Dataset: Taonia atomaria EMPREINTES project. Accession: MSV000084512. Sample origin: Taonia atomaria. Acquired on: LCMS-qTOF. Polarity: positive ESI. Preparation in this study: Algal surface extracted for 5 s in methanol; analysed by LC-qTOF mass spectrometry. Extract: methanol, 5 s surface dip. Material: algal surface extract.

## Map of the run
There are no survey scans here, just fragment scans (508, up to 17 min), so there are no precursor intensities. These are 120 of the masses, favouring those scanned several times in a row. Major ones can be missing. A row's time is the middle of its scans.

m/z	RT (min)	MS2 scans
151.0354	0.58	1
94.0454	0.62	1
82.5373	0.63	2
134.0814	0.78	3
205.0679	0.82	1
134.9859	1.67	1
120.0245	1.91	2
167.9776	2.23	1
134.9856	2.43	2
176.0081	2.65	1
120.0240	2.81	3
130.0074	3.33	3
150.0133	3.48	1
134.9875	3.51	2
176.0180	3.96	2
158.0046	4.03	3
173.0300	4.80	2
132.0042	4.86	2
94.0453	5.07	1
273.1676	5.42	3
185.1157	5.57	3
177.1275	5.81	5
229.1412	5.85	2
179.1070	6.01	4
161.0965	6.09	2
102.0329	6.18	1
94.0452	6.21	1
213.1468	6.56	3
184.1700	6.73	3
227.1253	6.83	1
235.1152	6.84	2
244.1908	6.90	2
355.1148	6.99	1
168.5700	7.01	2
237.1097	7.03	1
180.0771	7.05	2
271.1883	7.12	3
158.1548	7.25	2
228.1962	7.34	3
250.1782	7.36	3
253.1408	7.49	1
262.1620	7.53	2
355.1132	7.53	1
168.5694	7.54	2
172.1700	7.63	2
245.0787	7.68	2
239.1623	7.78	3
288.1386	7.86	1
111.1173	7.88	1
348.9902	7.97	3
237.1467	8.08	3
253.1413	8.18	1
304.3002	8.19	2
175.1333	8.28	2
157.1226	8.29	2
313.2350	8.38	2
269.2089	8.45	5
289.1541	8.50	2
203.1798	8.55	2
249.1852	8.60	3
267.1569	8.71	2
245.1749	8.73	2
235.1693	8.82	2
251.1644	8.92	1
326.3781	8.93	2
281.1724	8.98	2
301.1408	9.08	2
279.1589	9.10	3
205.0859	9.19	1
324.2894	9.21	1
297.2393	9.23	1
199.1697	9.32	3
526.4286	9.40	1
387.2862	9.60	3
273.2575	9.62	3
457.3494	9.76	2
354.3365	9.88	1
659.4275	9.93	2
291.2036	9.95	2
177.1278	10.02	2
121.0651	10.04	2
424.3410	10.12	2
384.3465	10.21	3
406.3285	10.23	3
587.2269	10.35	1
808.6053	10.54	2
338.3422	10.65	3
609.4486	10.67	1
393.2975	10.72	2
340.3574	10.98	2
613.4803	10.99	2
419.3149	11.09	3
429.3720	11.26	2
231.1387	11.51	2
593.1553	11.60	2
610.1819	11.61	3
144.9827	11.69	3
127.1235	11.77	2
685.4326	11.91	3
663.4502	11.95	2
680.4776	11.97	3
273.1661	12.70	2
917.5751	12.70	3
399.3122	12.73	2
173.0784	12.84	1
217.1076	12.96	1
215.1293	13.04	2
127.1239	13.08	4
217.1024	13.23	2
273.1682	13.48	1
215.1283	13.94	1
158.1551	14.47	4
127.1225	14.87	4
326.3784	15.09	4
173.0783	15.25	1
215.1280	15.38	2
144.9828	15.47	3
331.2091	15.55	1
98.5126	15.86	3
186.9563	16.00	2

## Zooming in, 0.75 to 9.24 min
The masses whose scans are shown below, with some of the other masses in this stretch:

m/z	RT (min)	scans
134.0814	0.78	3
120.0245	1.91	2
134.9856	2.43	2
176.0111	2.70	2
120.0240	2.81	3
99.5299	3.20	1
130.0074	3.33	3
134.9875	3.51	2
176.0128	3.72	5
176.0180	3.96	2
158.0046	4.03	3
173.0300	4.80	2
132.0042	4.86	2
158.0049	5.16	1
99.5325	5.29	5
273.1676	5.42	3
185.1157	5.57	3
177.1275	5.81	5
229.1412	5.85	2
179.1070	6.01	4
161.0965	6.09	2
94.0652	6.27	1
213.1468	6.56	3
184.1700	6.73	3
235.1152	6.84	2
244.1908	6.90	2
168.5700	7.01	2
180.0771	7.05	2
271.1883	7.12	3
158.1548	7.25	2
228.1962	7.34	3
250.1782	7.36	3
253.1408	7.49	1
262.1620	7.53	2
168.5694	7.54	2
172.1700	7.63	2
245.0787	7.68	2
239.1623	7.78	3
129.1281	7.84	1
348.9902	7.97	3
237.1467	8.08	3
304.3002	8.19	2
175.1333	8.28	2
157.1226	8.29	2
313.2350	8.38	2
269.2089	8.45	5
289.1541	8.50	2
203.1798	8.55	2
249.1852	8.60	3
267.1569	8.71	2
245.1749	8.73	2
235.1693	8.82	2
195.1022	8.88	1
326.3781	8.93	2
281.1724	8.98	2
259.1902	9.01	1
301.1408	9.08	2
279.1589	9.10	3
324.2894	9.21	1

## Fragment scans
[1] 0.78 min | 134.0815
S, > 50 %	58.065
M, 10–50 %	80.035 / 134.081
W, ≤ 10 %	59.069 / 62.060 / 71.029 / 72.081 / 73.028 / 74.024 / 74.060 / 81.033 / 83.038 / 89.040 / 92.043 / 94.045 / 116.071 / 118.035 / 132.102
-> Composition C5H12NO3+; not identified further. Confidence 0.99.
Peak assignments: 58.065: C3H8N+ (loss of C2H4O3) | 62.060: C2H8NO+ (loss of C3H4O2) | 72.081: C4H10N+ (loss of CH2O3) | 73.028: C3H5O2+ (loss of C2H7NO) | 80.035: CH6NO3+ (loss of C4H6) | 116.071: C5H10NO2+ (loss of H2O) | 134.081: C5H12NO3+ precursor

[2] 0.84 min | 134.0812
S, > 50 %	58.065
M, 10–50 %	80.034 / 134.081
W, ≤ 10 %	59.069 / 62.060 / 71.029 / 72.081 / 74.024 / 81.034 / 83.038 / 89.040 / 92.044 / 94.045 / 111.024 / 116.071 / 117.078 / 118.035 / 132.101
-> Composition C5H12NO3+; not identified further. Confidence 0.99.
Peak assignments: 58.065: C3H8N+ (loss of C2H4O3) | 62.060: C2H8NO+ (loss of C3H4O2) | 72.081: C4H10N+ (loss of CH2O3) | 80.034: CH6NO3+ (loss of C4H6) | 81.034: C5H5O+ (loss of 2 H2O + NH3) | 116.071: C5H10NO2+ (loss of H2O) | 134.081: C5H12NO3+ precursor

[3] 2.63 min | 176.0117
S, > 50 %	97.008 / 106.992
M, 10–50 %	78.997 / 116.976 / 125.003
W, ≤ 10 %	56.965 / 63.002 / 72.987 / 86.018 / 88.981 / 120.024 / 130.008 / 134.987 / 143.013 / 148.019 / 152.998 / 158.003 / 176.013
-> Formula C4H5N3O3S ([M+H]+), rings plus double bonds: 4. No structure assigned.
Peak assignments: 116.976: C2HN2O2S+ (loss of C2H5NO) | 130.008: C3H4N3OS+ (loss of CH2O2) | 176.013: C4H6N3O3S+ precursor

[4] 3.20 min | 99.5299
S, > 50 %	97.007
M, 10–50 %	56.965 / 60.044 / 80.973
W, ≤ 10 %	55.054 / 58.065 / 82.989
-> Unassigned.

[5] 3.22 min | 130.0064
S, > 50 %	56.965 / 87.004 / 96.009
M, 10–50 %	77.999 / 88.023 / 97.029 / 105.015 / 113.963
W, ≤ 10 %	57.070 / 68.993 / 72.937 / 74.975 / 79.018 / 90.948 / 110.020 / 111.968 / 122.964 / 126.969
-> By mass alone: 79.018 C5H3O+.

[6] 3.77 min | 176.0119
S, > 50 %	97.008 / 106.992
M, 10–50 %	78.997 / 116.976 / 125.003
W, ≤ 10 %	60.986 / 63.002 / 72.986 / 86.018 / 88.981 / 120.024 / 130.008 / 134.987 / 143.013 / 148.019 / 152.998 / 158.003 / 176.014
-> Formula only (level 4): C4H5N3O3S, [M+H]+.
Peak assignments: 116.976: C2HN2O2S+ (loss of C2H5NO) | 130.008: C3H4N3OS+ (loss of CH2O2) | 148.019: C3H6N3O2S+ (loss of CO) | 176.014: C4H6N3O3S+ precursor

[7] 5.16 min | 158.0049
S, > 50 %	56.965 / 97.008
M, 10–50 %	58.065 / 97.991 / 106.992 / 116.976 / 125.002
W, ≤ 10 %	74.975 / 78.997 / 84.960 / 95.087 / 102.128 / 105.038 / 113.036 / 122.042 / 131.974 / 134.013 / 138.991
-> Unassigned.

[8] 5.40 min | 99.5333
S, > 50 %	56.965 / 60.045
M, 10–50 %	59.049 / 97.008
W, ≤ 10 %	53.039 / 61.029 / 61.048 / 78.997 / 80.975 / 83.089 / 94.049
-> Unknown.

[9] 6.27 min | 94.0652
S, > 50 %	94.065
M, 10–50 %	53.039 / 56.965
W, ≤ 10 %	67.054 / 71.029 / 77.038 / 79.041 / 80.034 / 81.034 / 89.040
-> Precursor loses HCN to 67.054. By mass alone: 67.054 C5H7+, 53.039 C4H5+.

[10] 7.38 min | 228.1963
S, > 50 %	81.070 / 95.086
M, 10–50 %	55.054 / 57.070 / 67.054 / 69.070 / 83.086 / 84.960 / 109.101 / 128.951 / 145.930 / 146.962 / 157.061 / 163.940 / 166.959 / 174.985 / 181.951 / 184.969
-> Composition C13H26NO2+; not identified further. Confidence 0.99.
Peak assignments: 55.054: C4H7+ | 57.070: C4H9+ | 67.054: C5H7+ | 69.070: C5H9+ | 81.070: C6H9+ | 83.086: C6H11+ | 95.086: C7H11+ | 109.101: C8H13+

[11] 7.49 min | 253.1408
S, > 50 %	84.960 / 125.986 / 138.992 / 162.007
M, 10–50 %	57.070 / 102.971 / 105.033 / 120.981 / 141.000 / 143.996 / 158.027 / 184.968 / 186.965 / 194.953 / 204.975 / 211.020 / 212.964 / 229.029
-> Best ion formula, uncertain: C12H22NaO4+. The call may need more than this one scan. Much of the strong signal is not assigned to this ion.

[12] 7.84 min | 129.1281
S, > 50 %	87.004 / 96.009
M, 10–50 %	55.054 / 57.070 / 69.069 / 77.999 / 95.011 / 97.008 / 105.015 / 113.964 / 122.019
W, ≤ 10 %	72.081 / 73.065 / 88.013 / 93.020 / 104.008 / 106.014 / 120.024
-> By mass alone: 72.081 C4H10N+, 69.069 C5H9+, 57.070 C4H9+, 55.054 C4H7+.

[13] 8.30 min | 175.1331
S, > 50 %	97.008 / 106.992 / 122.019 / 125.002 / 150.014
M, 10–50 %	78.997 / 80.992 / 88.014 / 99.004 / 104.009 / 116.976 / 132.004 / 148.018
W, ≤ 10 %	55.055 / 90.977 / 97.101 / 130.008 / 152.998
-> By mass alone: 97.101 C7H13+, 55.055 C4H7+.

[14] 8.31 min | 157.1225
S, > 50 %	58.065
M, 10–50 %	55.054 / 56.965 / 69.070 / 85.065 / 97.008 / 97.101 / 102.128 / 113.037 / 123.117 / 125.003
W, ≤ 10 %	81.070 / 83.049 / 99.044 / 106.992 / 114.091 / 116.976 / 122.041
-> By mass alone: 123.117 C9H15+, 97.101 C7H13+, 81.070 C6H9+, 69.070 C5H9+, 55.054 C4H7+.

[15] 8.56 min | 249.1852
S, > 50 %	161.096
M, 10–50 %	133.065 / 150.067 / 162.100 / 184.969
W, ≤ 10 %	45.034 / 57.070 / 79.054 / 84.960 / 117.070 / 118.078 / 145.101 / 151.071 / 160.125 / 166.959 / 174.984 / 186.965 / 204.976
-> Ion C16H25O2+, likely [M+H]+ of C16H24O2; structure open. Confidence 0.94.
Peak assignments: 57.070: C4H9+ | 117.070: C9H9+ | 133.065: C9H9O+ | 161.096: C11H13O+ (loss of C5H12O)

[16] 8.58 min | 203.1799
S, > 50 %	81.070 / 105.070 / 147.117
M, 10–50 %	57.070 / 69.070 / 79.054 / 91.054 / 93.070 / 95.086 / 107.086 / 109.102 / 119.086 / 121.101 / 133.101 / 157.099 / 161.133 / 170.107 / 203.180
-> Composition C15H23+; not identified further. Confidence 1.00.
Peak assignments: 57.070: C4H9+ | 69.070: C5H9+ | 79.054: C6H7+ | 81.070: C6H9+ | 91.054: C7H7+ | 93.070: C7H9+ | 95.086: C7H11+ | 105.070: C8H9+ (loss of C7H14) | 107.086: C8H11+ (loss of C7H12) | 109.102: C8H13+ (loss of C7H10) | 119.086: C9H11+ (loss of C6H12) | 121.101: C9H13+ (loss of C6H10) | 133.101: C10H13+ (loss of C5H10) | 147.117: C11H15+ (loss of C4H8) | 161.133: C12H17+ (loss of C3H6) | 203.180: C15H23+ precursor

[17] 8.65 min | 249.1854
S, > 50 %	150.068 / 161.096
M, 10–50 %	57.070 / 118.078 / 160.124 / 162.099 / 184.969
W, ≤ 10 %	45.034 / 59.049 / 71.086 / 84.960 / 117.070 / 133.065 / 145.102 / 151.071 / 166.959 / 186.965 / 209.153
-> Ion C16H25O2+, likely [M+H]+ of C16H24O2; structure open. Confidence 0.94.
Peak assignments: 45.034: C2H5O+ | 57.070: C4H9+ | 71.086: C5H11+ | 117.070: C9H9+ | 133.065: C9H9O+ | 145.102: C11H13+ | 161.096: C11H13O+ (loss of C5H12O) | 209.153: C13H21O2+ (loss of C3H4)

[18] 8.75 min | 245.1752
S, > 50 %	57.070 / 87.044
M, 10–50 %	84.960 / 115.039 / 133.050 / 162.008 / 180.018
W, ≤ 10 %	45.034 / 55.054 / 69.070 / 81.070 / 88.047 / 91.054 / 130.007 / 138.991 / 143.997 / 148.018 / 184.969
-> Ion C13H25O4+, likely [M+H]+ of C13H24O4; structure open. Confidence 0.96.
Peak assignments: 45.034: C2H5O+ | 55.054: C4H7+ | 57.070: C4H9+ | 69.070: C5H9+ | 81.070: C6H9+ | 87.044: C4H7O2+ | 91.054: C7H7+ | 115.039: C5H7O3+ | 133.050: C5H9O4+

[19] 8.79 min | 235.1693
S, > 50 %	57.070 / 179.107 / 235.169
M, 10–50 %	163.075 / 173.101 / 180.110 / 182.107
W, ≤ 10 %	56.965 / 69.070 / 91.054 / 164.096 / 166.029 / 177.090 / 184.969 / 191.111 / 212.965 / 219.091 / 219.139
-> Ion C15H23O2+, likely [M+H]+ of C15H22O2; structure open. Confidence 0.76.
Peak assignments: 57.070: C4H9+ | 91.054: C7H7+ | 163.075: C10H11O2+ (loss of C5H12) | 177.090: C11H13O2+ (loss of C4H10) | 179.107: C11H15O2+ (loss of C4H8) | 219.139: C14H19O2+ (loss of CH4) | 235.169: C15H23O2+ precursor

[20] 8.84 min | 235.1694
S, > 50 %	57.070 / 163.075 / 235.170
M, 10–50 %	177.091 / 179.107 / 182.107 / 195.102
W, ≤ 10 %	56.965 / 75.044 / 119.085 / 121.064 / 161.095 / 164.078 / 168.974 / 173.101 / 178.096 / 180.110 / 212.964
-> Ion C15H23O2+, likely [M+H]+ of C15H22O2; structure open. Confidence 0.95.
Peak assignments: 57.070: C4H9+ | 75.044: C3H7O2+ | 121.064: C8H9O+ | 161.095: C11H13O+ (loss of C4H10O) | 163.075: C10H11O2+ (loss of C5H12) | 177.091: C11H13O2+ (loss of C4H10) | 179.107: C11H15O2+ (loss of C4H8) | 235.170: C15H23O2+ precursor
Possible structures for C15H22O2 [M+H]+ (probability): 0.14 3,5-Ditert-butyl-4-hydroxybenzaldehyde, CC(C)(C)c1cc(C=O)cc(C(C)(C)C)c1O | 0.11 3,5-Di-tert-butylsalicylaldehyde, CC(C)(C)c1cc(C=O)c(O)c(C(C)(C)C)c1 | 0.08 3,5-Di-tert-butylbenzoic acid, CC(C)(C)c1cc(C(=O)O)cc(C(C)(C)C)c1 | 0.67 not listed

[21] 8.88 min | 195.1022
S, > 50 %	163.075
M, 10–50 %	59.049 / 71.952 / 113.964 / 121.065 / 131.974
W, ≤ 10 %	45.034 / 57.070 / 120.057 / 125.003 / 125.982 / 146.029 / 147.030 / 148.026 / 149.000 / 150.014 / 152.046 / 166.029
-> Ion C11H15O3+, likely [M+H]+ of C11H14O3; structure open. Confidence 0.94.
Peak assignments: 45.034: C2H5O+ | 57.070: C4H9+ | 59.049: C3H7O+ | 121.065: C8H9O+ (loss of C3H6O2) | 163.075: C10H11O2+ (loss of CH4O)

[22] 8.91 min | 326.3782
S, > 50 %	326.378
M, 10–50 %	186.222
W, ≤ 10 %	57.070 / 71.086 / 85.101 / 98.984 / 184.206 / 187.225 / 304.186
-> Didecyl-dimethylammonium, CCCCCCCCCC[N+](C)(C)CCCCCCCCCC or a close isomer (C22H48N, [M]+). Confidence 0.96.
Peak assignments: 57.070: C4H9+ | 71.086: C5H11+ | 85.101: C6H13+ | 184.206: C12H26N+ | 186.222: C12H28N+ | 326.378: C22H48N+ precursor

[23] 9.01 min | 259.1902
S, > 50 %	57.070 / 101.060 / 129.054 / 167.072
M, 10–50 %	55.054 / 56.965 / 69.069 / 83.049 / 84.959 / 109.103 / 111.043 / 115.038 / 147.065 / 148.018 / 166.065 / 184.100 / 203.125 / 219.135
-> Best ion formula, uncertain: C14H27O4+. Confidence 0.70.
Peak assignments: 55.054: C4H7+ | 57.070: C4H9+ | 69.069: C5H9+ | 83.049: C5H7O+ | 101.060: C5H9O2+ | 109.103: C8H13+ | 111.043: C6H7O2+ | 115.038: C5H7O3+ | 129.054: C6H9O3+ | 147.065: C6H11O4+

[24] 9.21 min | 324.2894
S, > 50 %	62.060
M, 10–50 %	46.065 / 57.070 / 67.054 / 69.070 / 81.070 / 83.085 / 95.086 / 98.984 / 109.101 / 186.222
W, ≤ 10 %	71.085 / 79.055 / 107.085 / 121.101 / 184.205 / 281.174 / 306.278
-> Lipid: NAE 18:2 (C20H37NO2, [M+H]+).
Peak assignments: 46.065: C2H8N+ | 57.070: C4H9+ | 62.060: C2H8NO+ | 67.054: C5H7+ | 69.070: C5H9+ | 71.085: C5H11+ | 79.055: C6H7+ | 81.070: C6H9+ | 83.085: C6H11+ | 95.086: C7H11+ | 107.085: C8H11+ | 109.101: C8H13+ | 121.101: C9H13+ | 184.205: C12H26N+ | 186.222: C12H28N+ | 306.278: C20H36NO+ (loss of H2O)

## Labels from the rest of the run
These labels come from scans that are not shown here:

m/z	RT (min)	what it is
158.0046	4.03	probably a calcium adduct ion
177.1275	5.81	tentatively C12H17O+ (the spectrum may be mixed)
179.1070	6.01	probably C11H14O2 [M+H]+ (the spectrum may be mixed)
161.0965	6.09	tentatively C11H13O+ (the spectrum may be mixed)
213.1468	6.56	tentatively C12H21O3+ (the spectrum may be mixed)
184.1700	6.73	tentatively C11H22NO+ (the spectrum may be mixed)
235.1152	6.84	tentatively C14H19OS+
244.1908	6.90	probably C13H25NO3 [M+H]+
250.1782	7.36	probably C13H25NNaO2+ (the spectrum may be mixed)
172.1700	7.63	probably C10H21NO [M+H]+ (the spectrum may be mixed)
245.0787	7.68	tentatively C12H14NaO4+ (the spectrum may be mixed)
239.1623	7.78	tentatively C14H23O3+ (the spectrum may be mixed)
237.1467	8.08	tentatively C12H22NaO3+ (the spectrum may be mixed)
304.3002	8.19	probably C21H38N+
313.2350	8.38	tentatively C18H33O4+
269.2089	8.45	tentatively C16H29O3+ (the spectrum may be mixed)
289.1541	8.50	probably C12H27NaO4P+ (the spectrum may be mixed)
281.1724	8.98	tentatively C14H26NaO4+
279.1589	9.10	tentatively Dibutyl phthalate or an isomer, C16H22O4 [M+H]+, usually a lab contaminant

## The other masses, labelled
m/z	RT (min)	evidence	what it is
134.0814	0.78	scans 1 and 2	C5H12NO3+
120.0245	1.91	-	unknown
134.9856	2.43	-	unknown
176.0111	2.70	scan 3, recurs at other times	probably C4H5N3O3S [M+H]+ (perhaps background, or a peak's tail)
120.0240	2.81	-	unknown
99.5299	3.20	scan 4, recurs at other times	unknown (perhaps background, or a peak's tail)
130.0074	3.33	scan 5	unknown
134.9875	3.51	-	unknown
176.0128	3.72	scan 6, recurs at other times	probably C4H5N3O3S [M+H]+ (perhaps background, or a peak's tail)
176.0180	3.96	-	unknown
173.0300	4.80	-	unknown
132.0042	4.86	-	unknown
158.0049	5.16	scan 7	unknown
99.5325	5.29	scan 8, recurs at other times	unknown (perhaps background, or a peak's tail)
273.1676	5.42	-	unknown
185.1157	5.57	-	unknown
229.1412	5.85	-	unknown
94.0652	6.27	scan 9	unknown
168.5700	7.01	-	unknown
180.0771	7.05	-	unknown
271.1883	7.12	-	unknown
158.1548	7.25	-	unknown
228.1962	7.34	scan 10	C13H26NO2+
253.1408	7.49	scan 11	tentatively C12H22NaO4+ (the spectrum may be mixed)
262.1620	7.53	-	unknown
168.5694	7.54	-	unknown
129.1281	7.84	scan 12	unknown
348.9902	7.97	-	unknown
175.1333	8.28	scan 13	unknown
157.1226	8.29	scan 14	unknown
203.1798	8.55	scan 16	C15H23+
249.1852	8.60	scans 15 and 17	probably C16H24O2 [M+H]+
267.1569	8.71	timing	probably [M+Na]+ of the molecule that gives 245.1749 (C13H24O4)
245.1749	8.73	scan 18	probably C13H24O4 [M+H]+
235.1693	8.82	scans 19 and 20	probably C15H22O2 [M+H]+
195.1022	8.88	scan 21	probably C11H14O3 [M+H]+
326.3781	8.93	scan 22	Didecyl-dimethylammonium or an isomer, C22H48N [M]+, usually a lab contaminant
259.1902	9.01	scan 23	tentatively C14H27O4+
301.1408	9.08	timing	probably [M+Na]+ of the molecule that gives 279.1589 (tentatively Dibutyl phthalate or an isomer), usually a lab contaminant
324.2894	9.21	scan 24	NAE 18:2, C20H37NO2 [M+H]+

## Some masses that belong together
- At 8.73 min, 2 masses probably come from one molecule, C13H24O4: 245.1749 [M+H]+ and 267.1569 [M+Na]+.
- At 9.10 min, 2 masses probably come from one molecule, tentatively Dibutyl phthalate or an isomer (C16H22O4), usually a lab contaminant: 279.1589 [M+H]+ and 301.1408 [M+Na]+.